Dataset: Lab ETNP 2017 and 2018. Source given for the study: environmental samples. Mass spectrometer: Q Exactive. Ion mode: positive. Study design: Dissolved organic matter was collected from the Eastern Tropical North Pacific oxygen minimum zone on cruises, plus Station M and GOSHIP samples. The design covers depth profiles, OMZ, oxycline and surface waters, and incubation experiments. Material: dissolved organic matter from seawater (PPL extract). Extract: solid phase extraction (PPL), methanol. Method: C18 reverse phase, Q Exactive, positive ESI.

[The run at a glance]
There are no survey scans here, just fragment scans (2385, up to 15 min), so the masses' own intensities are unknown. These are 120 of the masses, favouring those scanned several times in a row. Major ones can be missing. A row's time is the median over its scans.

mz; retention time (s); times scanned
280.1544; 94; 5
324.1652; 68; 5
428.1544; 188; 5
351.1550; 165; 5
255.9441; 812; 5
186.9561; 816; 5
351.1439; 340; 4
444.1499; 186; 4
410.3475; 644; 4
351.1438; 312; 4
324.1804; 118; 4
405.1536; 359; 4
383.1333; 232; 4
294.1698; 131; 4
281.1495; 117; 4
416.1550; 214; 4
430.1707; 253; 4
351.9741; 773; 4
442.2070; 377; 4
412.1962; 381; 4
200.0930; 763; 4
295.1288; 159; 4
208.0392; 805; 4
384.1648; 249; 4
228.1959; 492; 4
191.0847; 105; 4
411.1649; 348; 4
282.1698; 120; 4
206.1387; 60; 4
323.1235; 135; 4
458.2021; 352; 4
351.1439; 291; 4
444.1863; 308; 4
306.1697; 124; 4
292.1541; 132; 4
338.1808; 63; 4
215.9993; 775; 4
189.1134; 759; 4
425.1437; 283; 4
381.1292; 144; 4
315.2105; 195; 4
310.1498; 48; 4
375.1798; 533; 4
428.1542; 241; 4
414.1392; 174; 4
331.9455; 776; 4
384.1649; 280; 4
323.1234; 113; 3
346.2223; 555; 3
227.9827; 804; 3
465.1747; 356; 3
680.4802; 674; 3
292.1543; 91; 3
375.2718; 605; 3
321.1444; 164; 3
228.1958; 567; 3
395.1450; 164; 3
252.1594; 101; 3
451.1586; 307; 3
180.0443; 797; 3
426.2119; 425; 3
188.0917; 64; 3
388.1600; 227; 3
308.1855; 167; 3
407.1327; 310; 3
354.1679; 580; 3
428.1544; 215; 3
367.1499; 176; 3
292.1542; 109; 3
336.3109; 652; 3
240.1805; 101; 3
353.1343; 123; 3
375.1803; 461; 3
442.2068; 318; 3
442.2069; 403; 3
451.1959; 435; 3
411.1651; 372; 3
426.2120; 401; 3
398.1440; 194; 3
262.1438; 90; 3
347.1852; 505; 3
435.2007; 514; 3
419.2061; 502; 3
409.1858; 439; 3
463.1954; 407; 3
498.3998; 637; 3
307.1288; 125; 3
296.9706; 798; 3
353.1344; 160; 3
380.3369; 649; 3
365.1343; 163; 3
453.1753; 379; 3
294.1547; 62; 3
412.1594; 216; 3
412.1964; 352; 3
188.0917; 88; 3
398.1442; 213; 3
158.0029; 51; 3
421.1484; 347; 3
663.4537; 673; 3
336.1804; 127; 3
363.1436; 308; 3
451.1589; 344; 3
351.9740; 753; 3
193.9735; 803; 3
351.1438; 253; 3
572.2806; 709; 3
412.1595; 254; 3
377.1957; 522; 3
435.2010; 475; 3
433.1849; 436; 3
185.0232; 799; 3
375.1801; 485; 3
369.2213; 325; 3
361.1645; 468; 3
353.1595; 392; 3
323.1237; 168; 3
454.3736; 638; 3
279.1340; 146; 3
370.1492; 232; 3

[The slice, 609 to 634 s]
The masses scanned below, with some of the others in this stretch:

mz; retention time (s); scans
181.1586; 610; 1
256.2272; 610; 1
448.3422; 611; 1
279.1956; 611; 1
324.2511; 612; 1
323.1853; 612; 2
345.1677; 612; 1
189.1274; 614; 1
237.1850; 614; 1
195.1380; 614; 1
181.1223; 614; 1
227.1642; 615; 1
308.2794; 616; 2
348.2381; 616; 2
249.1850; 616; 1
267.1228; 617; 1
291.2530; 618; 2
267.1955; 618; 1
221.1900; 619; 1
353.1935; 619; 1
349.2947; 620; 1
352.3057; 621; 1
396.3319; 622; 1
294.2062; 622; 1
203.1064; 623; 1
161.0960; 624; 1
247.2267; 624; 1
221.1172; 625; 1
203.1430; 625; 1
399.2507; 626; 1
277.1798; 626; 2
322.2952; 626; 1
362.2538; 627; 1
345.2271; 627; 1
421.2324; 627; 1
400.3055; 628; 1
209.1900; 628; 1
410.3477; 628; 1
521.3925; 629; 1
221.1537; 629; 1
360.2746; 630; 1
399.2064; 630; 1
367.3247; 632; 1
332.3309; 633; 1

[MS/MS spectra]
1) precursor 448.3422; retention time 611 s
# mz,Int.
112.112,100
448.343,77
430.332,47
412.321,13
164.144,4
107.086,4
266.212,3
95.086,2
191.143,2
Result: The ion is C27H46NO4+. Class: Steroids and steroid derivatives.
Fragment ions: m/z 448.343 precursor; m/z 430.332 C27H44NO3+ (H2O lost); m/z 412.321 C27H42NO2+ (2 H2O lost); m/z 112.112 C7H14N+

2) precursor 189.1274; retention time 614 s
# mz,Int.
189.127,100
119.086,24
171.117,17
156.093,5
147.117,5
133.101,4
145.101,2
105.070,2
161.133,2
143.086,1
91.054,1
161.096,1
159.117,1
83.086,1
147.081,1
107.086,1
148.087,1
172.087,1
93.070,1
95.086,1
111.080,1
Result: The ion is C13H17O+.
Fragment ions: m/z 189.127 precursor; m/z 171.117 C13H15+ (H2O lost); m/z 161.133 C12H17+ (CO lost); m/z 161.096 C11H13O+ (C2H4 lost); m/z 159.117 C12H15+ (CH2O lost); m/z 156.093 C12H12+•; m/z 147.117 C11H15+ (C2H2O lost); m/z 145.101 C11H13+ (C2H4O lost); m/z 143.086 C11H11+ (C2H6O lost); m/z 133.101 C10H13+ (C3H4O lost); m/z 119.086 C9H11+ (C4H6O lost); m/z 105.070 C8H9+ (C5H8O lost); m/z 91.054 C7H7+ (C6H10O lost); m/z 83.086 C6H11+

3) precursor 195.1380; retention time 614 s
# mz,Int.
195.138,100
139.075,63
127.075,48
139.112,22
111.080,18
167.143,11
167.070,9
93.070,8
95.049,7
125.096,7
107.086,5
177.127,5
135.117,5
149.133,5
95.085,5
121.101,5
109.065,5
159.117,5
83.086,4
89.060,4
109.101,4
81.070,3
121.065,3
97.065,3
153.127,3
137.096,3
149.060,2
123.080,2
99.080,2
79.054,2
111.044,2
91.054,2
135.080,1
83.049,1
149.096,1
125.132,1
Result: The ion is C12H19O2+.
Fragment ions: m/z 195.138 precursor; m/z 177.127 C12H17O+ (H2O lost); m/z 167.143 C11H19O+ (CO lost); m/z 159.117 C12H15+ (2 H2O lost); m/z 153.127 C10H17O+ (C2H2O lost); m/z 149.133 C11H17+ (CH2O2 lost); m/z 139.112 C9H15O+ (C3H4O lost); m/z 139.075 C8H11O2+ (C4H8 lost); m/z 137.096 C9H13O+ (C3H6O lost); m/z 135.117 C10H15+ (C2H4O2 lost); m/z 127.075 C7H11O2+ (C5H8 lost); m/z 125.096 C8H13O+ (C4H6O lost); m/z 121.101 C9H13+ (C3H6O2 lost); m/z 121.065 C8H9O+ (C4H10O lost); m/z 111.080 C7H11O+ (C5H8O lost); m/z 109.101 C8H13+ (C4H6O2 lost); m/z 109.065 C7H9O+ (C5H10O lost); m/z 107.086 C8H11+ (C4H8O2 lost); m/z 97.065 C6H9O+ (C6H10O lost); m/z 95.085 C7H11+; m/z 95.049 C6H7O+; m/z 93.070 C7H9+; m/z 83.086 C6H11+; m/z 81.070 C6H9+

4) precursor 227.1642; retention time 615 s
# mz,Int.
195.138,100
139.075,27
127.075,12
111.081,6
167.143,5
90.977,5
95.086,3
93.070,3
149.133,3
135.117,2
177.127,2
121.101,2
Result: Ion C13H23O3+, likely [M+H]+ of C13H22O3; structure open.
Chance of each structure for C13H22O3 [M+H]+: 0.40 Methyl dihydrojasmonate, CCCCCC1C(=O)CCC1CC(=O)OC; 0.05 methyl 2-hexyl-3-oxocyclopentane-1-carboxylate, CCCCCCC1C(=O)CCC1C(=O)OC; 0.55 not listed
Fragment ions: m/z 195.138 C12H19O2+ (CH4O lost); m/z 167.143 C11H19O+ (C2H4O2 lost); m/z 139.075 C8H11O2+ (C5H12O lost); m/z 127.075 C7H11O2+; m/z 111.081 C7H11O+

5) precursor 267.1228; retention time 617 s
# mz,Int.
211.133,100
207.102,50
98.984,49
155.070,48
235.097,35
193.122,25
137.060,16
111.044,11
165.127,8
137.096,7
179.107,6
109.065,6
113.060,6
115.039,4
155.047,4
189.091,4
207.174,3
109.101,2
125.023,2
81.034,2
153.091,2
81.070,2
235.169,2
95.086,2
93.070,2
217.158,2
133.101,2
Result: Best ion formula, uncertain: C14H19O5+.
Fragment ions: m/z 235.097 C13H15O4+ (CH4O lost); m/z 211.133 C12H19O3+ (C2O2 lost); m/z 207.102 C12H15O3+ (C2H4O2 lost); m/z 193.122 C12H17O2+ (C2H2O3 lost); m/z 179.107 C11H15O2+ (C3H4O3 lost); m/z 165.127 C11H17O+; m/z 155.070 C8H11O3+; m/z 137.096 C9H13O+; m/z 137.060 C8H9O2+; m/z 115.039 C5H7O3+; m/z 113.060 C6H9O2+; m/z 111.044 C6H7O2+; m/z 109.065 C7H9O+

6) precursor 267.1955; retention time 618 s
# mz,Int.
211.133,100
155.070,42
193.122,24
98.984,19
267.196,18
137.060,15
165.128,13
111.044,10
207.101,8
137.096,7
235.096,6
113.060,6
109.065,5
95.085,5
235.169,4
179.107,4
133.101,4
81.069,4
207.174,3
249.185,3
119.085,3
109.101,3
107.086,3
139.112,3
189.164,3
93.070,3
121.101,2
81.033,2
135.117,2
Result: The ion is C16H27O3+.
Fragment ions: m/z 267.196 precursor; m/z 235.169 C15H23O2+ (CH4O lost); m/z 211.133 C12H19O3+ (C4H8 lost); m/z 193.122 C12H17O2+ (C4H10O lost); m/z 165.128 C11H17O+; m/z 155.070 C8H11O3+; m/z 137.096 C9H13O+; m/z 137.060 C8H9O2+; m/z 113.060 C6H9O2+; m/z 111.044 C6H7O2+; m/z 109.065 C7H9O+; m/z 95.085 C7H11+

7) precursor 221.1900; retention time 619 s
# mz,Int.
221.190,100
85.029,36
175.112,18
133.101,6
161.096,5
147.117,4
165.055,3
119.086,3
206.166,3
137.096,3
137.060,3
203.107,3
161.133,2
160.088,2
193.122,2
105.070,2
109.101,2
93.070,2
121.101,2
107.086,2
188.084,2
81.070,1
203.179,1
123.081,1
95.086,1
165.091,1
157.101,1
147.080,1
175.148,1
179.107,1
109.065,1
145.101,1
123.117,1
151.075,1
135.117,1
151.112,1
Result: Ion C15H25O+, likely [M+H]+ of C15H24O; structure open.

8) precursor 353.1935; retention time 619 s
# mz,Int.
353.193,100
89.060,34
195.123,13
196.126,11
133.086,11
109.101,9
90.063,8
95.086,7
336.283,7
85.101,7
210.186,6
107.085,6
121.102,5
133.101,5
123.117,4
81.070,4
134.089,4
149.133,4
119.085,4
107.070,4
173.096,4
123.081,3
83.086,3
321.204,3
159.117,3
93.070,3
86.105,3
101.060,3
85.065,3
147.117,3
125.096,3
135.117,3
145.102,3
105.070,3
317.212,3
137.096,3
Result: Tentatively 6-(5-hexoxy-5-oxopentanoyl)oxyhexanoic acid, CCCCCCOC(=O)CCCC(=O)OCCCCCC(=O)O or a related isomer (C17H30O6, [M+Na]+). This ion alone may not settle the call.
Fragment ions: m/z 353.193 precursor; m/z 195.123 C8H19O5+; m/z 173.096 C12H13O+; m/z 159.117 C12H15+; m/z 149.133 C11H17+; m/z 147.117 C11H15+; m/z 145.102 C11H13+; m/z 137.096 C9H13O+; m/z 135.117 C10H15+; m/z 133.101 C10H13+; m/z 133.086 C6H13O3+; m/z 125.096 C8H13O+; m/z 123.117 C9H15+; m/z 123.081 C8H11O+; m/z 121.102 C9H13+; m/z 119.085 C9H11+; m/z 109.101 C8H13+; m/z 107.085 C8H11+; m/z 107.070 C4H11O3+; m/z 105.070 C8H9+; m/z 101.060 C5H9O2+; m/z 95.086 C7H11+; m/z 93.070 C7H9+; m/z 89.060 C4H9O2+; m/z 85.101 C6H13+; m/z 85.065 C5H9O+; m/z 83.086 C6H11+; m/z 81.070 C6H9+

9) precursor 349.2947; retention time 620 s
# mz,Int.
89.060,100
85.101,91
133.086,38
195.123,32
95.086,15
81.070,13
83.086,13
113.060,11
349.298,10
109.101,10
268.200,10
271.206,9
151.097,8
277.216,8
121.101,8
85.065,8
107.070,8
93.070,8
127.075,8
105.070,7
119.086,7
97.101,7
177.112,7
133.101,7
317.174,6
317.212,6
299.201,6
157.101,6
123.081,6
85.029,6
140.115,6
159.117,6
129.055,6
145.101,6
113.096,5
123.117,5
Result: Tentatively 2-[2-[2-(2-undecoxyethoxy)ethoxy]ethoxy]ethanol, CCCCCCCCCCCOCCOCCOCCOCCO or a related isomer (C19H40O5, [M+H]+).
Fragment ions: m/z 349.298 precursor; m/z 195.123 C8H19O5+; m/z 159.117 C12H15+; m/z 151.097 C6H15O4+; m/z 145.101 C11H13+; m/z 133.101 C10H13+; m/z 129.055 C6H9O3+; m/z 127.075 C7H11O2+; m/z 123.117 C9H15+; m/z 123.081 C8H11O+; m/z 121.101 C9H13+; m/z 119.086 C9H11+; m/z 113.096 C7H13O+; m/z 113.060 C6H9O2+; m/z 109.101 C8H13+; m/z 107.070 C4H11O3+; m/z 105.070 C8H9+; m/z 97.101 C7H13+; m/z 95.086 C7H11+; m/z 93.070 C7H9+; m/z 85.101 C6H13+; m/z 85.065 C5H9O+; m/z 85.029 C4H5O2+; m/z 83.086 C6H11+; m/z 81.070 C6H9+

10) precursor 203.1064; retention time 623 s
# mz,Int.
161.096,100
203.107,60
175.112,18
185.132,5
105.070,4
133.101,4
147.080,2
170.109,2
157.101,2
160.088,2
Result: The ion is C13H15O2+.
Fragment ions: m/z 203.107 precursor; m/z 175.112 C12H15O+ (CO lost); m/z 161.096 C11H13O+ (C2H2O lost); m/z 133.101 C10H13+ (C3H2O2 lost); m/z 105.070 C8H9+ (C5H6O2 lost)

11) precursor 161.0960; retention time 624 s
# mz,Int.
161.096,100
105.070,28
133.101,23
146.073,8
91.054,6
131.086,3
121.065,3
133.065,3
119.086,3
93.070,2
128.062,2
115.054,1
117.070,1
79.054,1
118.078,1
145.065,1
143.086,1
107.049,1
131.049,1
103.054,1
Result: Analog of 4-Phenyl-3-buten-2-one (CC(=O)C=Cc1ccccc1); mass difference +14.0157, +CH2. That gives C11H12O ([M+H]+). Suggests one more CH2 (methylated form or homolog). The scaffold is a hypothesis.
Fragment ions: m/z 161.096 precursor; m/z 146.073 C10H10O+•; m/z 145.065 C10H9O+ (CH4 lost); m/z 143.086 C11H11+ (H2O lost); m/z 133.101 C10H13+ (CO lost); m/z 131.086 C10H11+ (CH2O lost); m/z 131.049 C9H7O+ (C2H6 lost); m/z 121.065 C8H9O+ (C3H4 lost); m/z 119.086 C9H11+ (C2H2O lost); m/z 117.070 C9H9+ (C2H4O lost); m/z 115.054 C9H7+ (C2H6O lost); m/z 107.049 C7H7O+ (C4H6 lost); m/z 105.070 C8H9+ (C3H4O lost); m/z 103.054 C8H7+ (C3H6O lost); m/z 93.070 C7H9+ (C4H4O lost); m/z 91.054 C7H7+ (C4H6O lost); m/z 79.054 C6H7+ (C5H6O lost)

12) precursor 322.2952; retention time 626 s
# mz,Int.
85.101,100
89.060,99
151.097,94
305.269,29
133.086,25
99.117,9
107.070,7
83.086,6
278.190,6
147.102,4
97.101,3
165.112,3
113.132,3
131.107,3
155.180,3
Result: Tentatively 2-[2-(2-undecoxyethoxy)ethoxy]ethanol, CCCCCCCCCCCOCCOCCOCCO or a related isomer (C17H36O4, [M+NH4]+).
Fragment ions: m/z 305.269 C17H37O4+ (NH3 lost); m/z 151.097 C6H15O4+; m/z 107.070 C4H11O3+; m/z 99.117 C7H15+; m/z 85.101 C6H13+; m/z 83.086 C6H11+

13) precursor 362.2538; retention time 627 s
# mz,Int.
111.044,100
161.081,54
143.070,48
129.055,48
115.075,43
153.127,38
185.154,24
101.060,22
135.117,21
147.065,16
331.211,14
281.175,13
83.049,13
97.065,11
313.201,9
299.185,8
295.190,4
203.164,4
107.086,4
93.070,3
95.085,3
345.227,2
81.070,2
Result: The ion is C18H36NO6+. Class: Fatty Acyls.
Fragment ions: m/z 331.211 C17H31O6+ (CH5N lost); m/z 313.201 C17H29O5+; m/z 299.185 C16H27O5+; m/z 295.190 C17H27O4+; m/z 281.175 C16H25O4+; m/z 203.164 C11H23O3+; m/z 185.154 C11H21O2+; m/z 161.081 C7H13O4+; m/z 153.127 C10H17O+; m/z 147.065 C6H11O4+; m/z 143.070 C7H11O3+; m/z 135.117 C10H15+; m/z 129.055 C6H9O3+; m/z 115.075 C6H11O2+; m/z 111.044 C6H7O2+; m/z 101.060 C5H9O2+; m/z 97.065 C6H9O+; m/z 83.049 C5H7O+

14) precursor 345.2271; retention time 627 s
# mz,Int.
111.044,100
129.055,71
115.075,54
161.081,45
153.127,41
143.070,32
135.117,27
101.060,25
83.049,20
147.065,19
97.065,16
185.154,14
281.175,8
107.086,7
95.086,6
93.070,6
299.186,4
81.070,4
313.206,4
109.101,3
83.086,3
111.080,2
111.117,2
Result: Ion C18H33O6+, likely [M+H]+ of C18H32O6; structure open.
Fragment ions: m/z 281.175 C16H25O4+; m/z 185.154 C11H21O2+; m/z 161.081 C7H13O4+; m/z 153.127 C10H17O+; m/z 147.065 C6H11O4+; m/z 143.070 C7H11O3+; m/z 135.117 C10H15+; m/z 129.055 C6H9O3+; m/z 115.075 C6H11O2+; m/z 111.044 C6H7O2+; m/z 107.086 C8H11+; m/z 101.060 C5H9O2+; m/z 97.065 C6H9O+; m/z 95.086 C7H11+; m/z 93.070 C7H9+; m/z 83.049 C5H7O+

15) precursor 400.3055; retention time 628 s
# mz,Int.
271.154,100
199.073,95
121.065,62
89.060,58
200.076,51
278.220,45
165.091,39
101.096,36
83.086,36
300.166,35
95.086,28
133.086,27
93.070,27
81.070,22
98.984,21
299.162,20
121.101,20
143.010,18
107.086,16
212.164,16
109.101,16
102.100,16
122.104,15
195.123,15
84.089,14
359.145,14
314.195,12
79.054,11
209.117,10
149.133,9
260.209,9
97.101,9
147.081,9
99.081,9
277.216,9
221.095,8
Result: Ion C22H42NO5+, likely [M+NH4]+ of C22H38O5; structure open. Class: Benzene and substituted derivatives.
Chance of each structure for C22H38O5 [M+NH4]+: 0.44 Triton X-45(n=4), CC(C)(C)CC(C)(C)c1ccc(OCCOCCOCCOCCO)cc1; 0.56 not listed
Fragment ions: m/z 314.195 C16H28NO5+ (C6H14 lost); m/z 271.154 C14H23O5+; m/z 212.164 C12H22NO2+; m/z 209.117 C12H17O3+; m/z 195.123 C8H19O5+; m/z 165.091 C10H13O2+; m/z 149.133 C11H17+; m/z 147.081 C10H11O+; m/z 121.101 C9H13+; m/z 121.065 C8H9O+; m/z 109.101 C8H13+; m/z 107.086 C8H11+; m/z 101.096 C6H13O+; m/z 99.081 C6H11O+; m/z 97.101 C7H13+; m/z 95.086 C7H11+; m/z 93.070 C7H9+; m/z 83.086 C6H11+; m/z 81.070 C6H9+; m/z 79.054 C6H7+

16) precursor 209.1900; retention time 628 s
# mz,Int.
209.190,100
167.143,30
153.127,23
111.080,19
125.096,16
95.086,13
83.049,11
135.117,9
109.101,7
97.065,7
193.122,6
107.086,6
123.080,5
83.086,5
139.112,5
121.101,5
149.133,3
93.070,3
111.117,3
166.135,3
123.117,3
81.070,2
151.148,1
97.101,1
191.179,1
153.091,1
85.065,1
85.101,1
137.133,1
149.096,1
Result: The ion is C14H25O+.
Fragment ions: m/z 209.190 precursor; m/z 191.179 C14H23+ (H2O lost); m/z 167.143 C11H19O+ (C3H6 lost); m/z 153.127 C10H17O+ (C4H8 lost); m/z 151.148 C11H19+ (C3H6O lost); m/z 149.133 C11H17+ (C3H8O lost); m/z 139.112 C9H15O+ (C5H10 lost); m/z 135.117 C10H15+ (C4H10O lost); m/z 125.096 C8H13O+ (C6H12 lost); m/z 123.117 C9H15+ (C5H10O lost); m/z 123.080 C8H11O+ (C6H14 lost); m/z 121.101 C9H13+ (C5H12O lost); m/z 111.117 C8H15+ (C6H10O lost); m/z 111.080 C7H11O+ (C7H14 lost); m/z 109.101 C8H13+; m/z 107.086 C8H11+; m/z 97.101 C7H13+; m/z 97.065 C6H9O+; m/z 95.086 C7H11+; m/z 93.070 C7H9+; m/z 83.086 C6H11+; m/z 83.049 C5H7O+; m/z 81.070 C6H9+

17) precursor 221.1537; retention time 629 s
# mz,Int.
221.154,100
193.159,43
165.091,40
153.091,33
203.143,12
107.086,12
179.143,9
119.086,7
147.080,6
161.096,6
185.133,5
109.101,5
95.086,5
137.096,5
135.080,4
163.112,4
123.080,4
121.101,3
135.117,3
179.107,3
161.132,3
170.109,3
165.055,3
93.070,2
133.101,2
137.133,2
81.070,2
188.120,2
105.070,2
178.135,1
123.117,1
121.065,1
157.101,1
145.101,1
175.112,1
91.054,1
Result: The ion is C14H21O2+.
Fragment ions: m/z 221.154 precursor; m/z 203.143 C14H19O+ (H2O lost); m/z 193.159 C13H21O+ (CO lost); m/z 185.133 C14H17+ (2 H2O lost); m/z 179.143 C12H19O+ (C2H2O lost); m/z 179.107 C11H15O2+ (C3H6 lost); m/z 165.091 C10H13O2+ (C4H8 lost); m/z 163.112 C11H15O+ (C3H6O lost); m/z 161.132 C12H17+ (C2H4O2 lost); m/z 161.096 C11H13O+ (C3H8O lost); m/z 153.091 C9H13O2+ (C5H8 lost); m/z 147.080 C10H11O+ (C4H10O lost); m/z 137.133 C10H17+ (C4H4O2 lost); m/z 137.096 C9H13O+ (C5H8O lost); m/z 135.117 C10H15+ (C4H6O2 lost); m/z 135.080 C9H11O+ (C5H10O lost); m/z 133.101 C10H13+ (C4H8O2 lost); m/z 123.080 C8H11O+ (C6H10O lost); m/z 121.101 C9H13+; m/z 119.086 C9H11+; m/z 109.101 C8H13+; m/z 107.086 C8H11+; m/z 95.086 C7H11+; m/z 93.070 C7H9+

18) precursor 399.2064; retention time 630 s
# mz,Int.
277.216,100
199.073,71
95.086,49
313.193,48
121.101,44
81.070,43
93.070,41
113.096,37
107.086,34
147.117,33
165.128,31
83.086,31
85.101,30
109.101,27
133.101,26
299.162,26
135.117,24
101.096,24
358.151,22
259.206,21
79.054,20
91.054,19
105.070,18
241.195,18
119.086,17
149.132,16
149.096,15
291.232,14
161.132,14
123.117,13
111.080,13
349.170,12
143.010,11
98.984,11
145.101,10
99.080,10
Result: Small ions: 165.128 C11H17O+, 161.132 C12H17+, 149.132 C11H17+, 149.096 C10H13O+, 147.117 C11H15+, 145.101 C11H13+, 135.117 C10H15+, 133.101 C10H13+, 123.117 C9H15+, 121.101 C9H13+, 119.086 C9H11+, 113.096 C7H13O+, 111.080 C7H11O+, 109.101 C8H13+, 107.086 C8H11+, 105.070 C8H9+, 101.096 C6H13O+, 99.080 C6H11O+, 95.086 C7H11+, 93.070 C7H9+, 91.054 C7H7+, 85.101 C6H13+, 83.086 C6H11+, 81.070 C6H9+, 79.054 C6H7+. Tentative formulas, best first: C22H33NaO3P+, score 0.14. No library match.

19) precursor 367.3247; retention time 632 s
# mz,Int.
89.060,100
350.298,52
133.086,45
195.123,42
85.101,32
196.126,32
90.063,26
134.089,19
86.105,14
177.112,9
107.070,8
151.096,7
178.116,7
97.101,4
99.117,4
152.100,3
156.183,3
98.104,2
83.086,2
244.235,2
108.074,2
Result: Ion C19H44NO5+, likely [M+NH4]+ of C19H40O5; structure open. The selected precursor is its M+1 isotope peak.

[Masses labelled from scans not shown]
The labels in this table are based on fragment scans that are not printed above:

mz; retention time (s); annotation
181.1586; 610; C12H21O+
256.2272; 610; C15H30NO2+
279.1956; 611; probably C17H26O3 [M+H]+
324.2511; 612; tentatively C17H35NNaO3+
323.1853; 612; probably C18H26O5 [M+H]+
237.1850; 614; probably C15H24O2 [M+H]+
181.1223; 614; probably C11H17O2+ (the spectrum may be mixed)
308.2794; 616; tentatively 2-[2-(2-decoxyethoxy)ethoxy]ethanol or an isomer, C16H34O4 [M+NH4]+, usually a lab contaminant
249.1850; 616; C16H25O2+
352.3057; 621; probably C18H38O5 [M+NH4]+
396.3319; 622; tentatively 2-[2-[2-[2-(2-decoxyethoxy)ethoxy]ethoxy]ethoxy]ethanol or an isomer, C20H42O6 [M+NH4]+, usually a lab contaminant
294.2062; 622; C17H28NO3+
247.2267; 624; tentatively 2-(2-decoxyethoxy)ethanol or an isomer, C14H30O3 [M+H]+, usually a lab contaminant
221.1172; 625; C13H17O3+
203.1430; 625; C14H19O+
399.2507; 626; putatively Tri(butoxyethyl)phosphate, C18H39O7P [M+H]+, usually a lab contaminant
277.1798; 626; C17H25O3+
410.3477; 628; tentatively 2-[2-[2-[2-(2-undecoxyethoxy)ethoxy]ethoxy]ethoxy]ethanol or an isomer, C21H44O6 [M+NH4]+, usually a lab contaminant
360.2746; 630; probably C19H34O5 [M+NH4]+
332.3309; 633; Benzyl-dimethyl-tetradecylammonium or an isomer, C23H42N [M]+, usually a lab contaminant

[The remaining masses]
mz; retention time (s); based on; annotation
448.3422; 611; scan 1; C27H46NO4+
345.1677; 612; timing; probably [M+Na]+ of the molecule that gives 323.1853 (C18H26O5)
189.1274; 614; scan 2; C13H17O+
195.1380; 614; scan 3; C12H19O2+
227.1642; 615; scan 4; probably C13H22O3 [M+H]+
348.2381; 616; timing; probably [M+NH4]+ of the molecule that gives 353.1935 (tentatively 6-(5-hexoxy-5-oxopentanoyl)oxyhexanoic acid or an isomer), usually a lab contaminant
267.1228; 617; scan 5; tentatively C14H19O5+
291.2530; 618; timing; probably [M+H]+ of the molecule that gives 308.2794 (tentatively 2-[2-(2-decoxyethoxy)ethoxy]ethanol or an isomer), usually a lab contaminant
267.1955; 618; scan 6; C16H27O3+
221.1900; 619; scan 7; probably C15H24O [M+H]+
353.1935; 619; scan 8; tentatively 6-(5-hexoxy-5-oxopentanoyl)oxyhexanoic acid or an isomer, C17H30O6 [M+Na]+, usually a lab contaminant
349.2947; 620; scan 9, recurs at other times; tentatively 2-[2-[2-(2-undecoxyethoxy)ethoxy]ethoxy]ethanol or an isomer, C19H40O5 [M+H]+, usually a lab contaminant (perhaps background, or a peak's tail)
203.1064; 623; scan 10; C13H15O2+
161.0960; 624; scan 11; probably C11H12O [M+H]+
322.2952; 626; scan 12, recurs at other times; tentatively 2-[2-(2-undecoxyethoxy)ethoxy]ethanol or an isomer, C17H36O4 [M+NH4]+, usually a lab contaminant (perhaps background, or a peak's tail)
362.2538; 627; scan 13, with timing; probably [M+NH4]+ of the molecule that gives 345.2271 (C18H32O6)
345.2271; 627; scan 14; probably C18H32O6 [M+H]+
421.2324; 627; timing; probably [M+Na]+ of the molecule that gives 399.2507 (putatively Tri(butoxyethyl)phosphate), usually a lab contaminant
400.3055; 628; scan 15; probably C22H38O5 [M+NH4]+
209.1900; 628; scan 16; C14H25O+
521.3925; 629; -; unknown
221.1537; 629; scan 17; C14H21O2+
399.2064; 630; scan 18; unknown
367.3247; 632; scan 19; perhaps an isotope peak of C19H44NO5+

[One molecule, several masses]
- At 612 s, 2 masses probably come from one molecule, C18H26O5: 323.1853 [M+H]+ and 345.1677 [M+Na]+.
- At 616 s, 2 masses probably come from one molecule, tentatively 2-[2-(2-decoxyethoxy)ethoxy]ethanol or an isomer (C16H34O4), usually a lab contaminant: 308.2794 [M+NH4]+ and 291.2530 [M+H]+.
- At 619 s, 2 masses probably come from one molecule, tentatively 6-(5-hexoxy-5-oxopentanoyl)oxyhexanoic acid or an isomer (C17H30O6), usually a lab contaminant: 353.1935 [M+Na]+ and 348.2381 [M+NH4]+.
- At 626 s, 2 masses probably come from one molecule, putatively Tri(butoxyethyl)phosphate (C18H39O7P), usually a lab contaminant: 399.2507 [M+H]+ and 421.2324 [M+Na]+.
- At 627 s, 2 masses probably come from one molecule, C18H32O6: 345.2271 [M+H]+ and 362.2538 [M+NH4]+.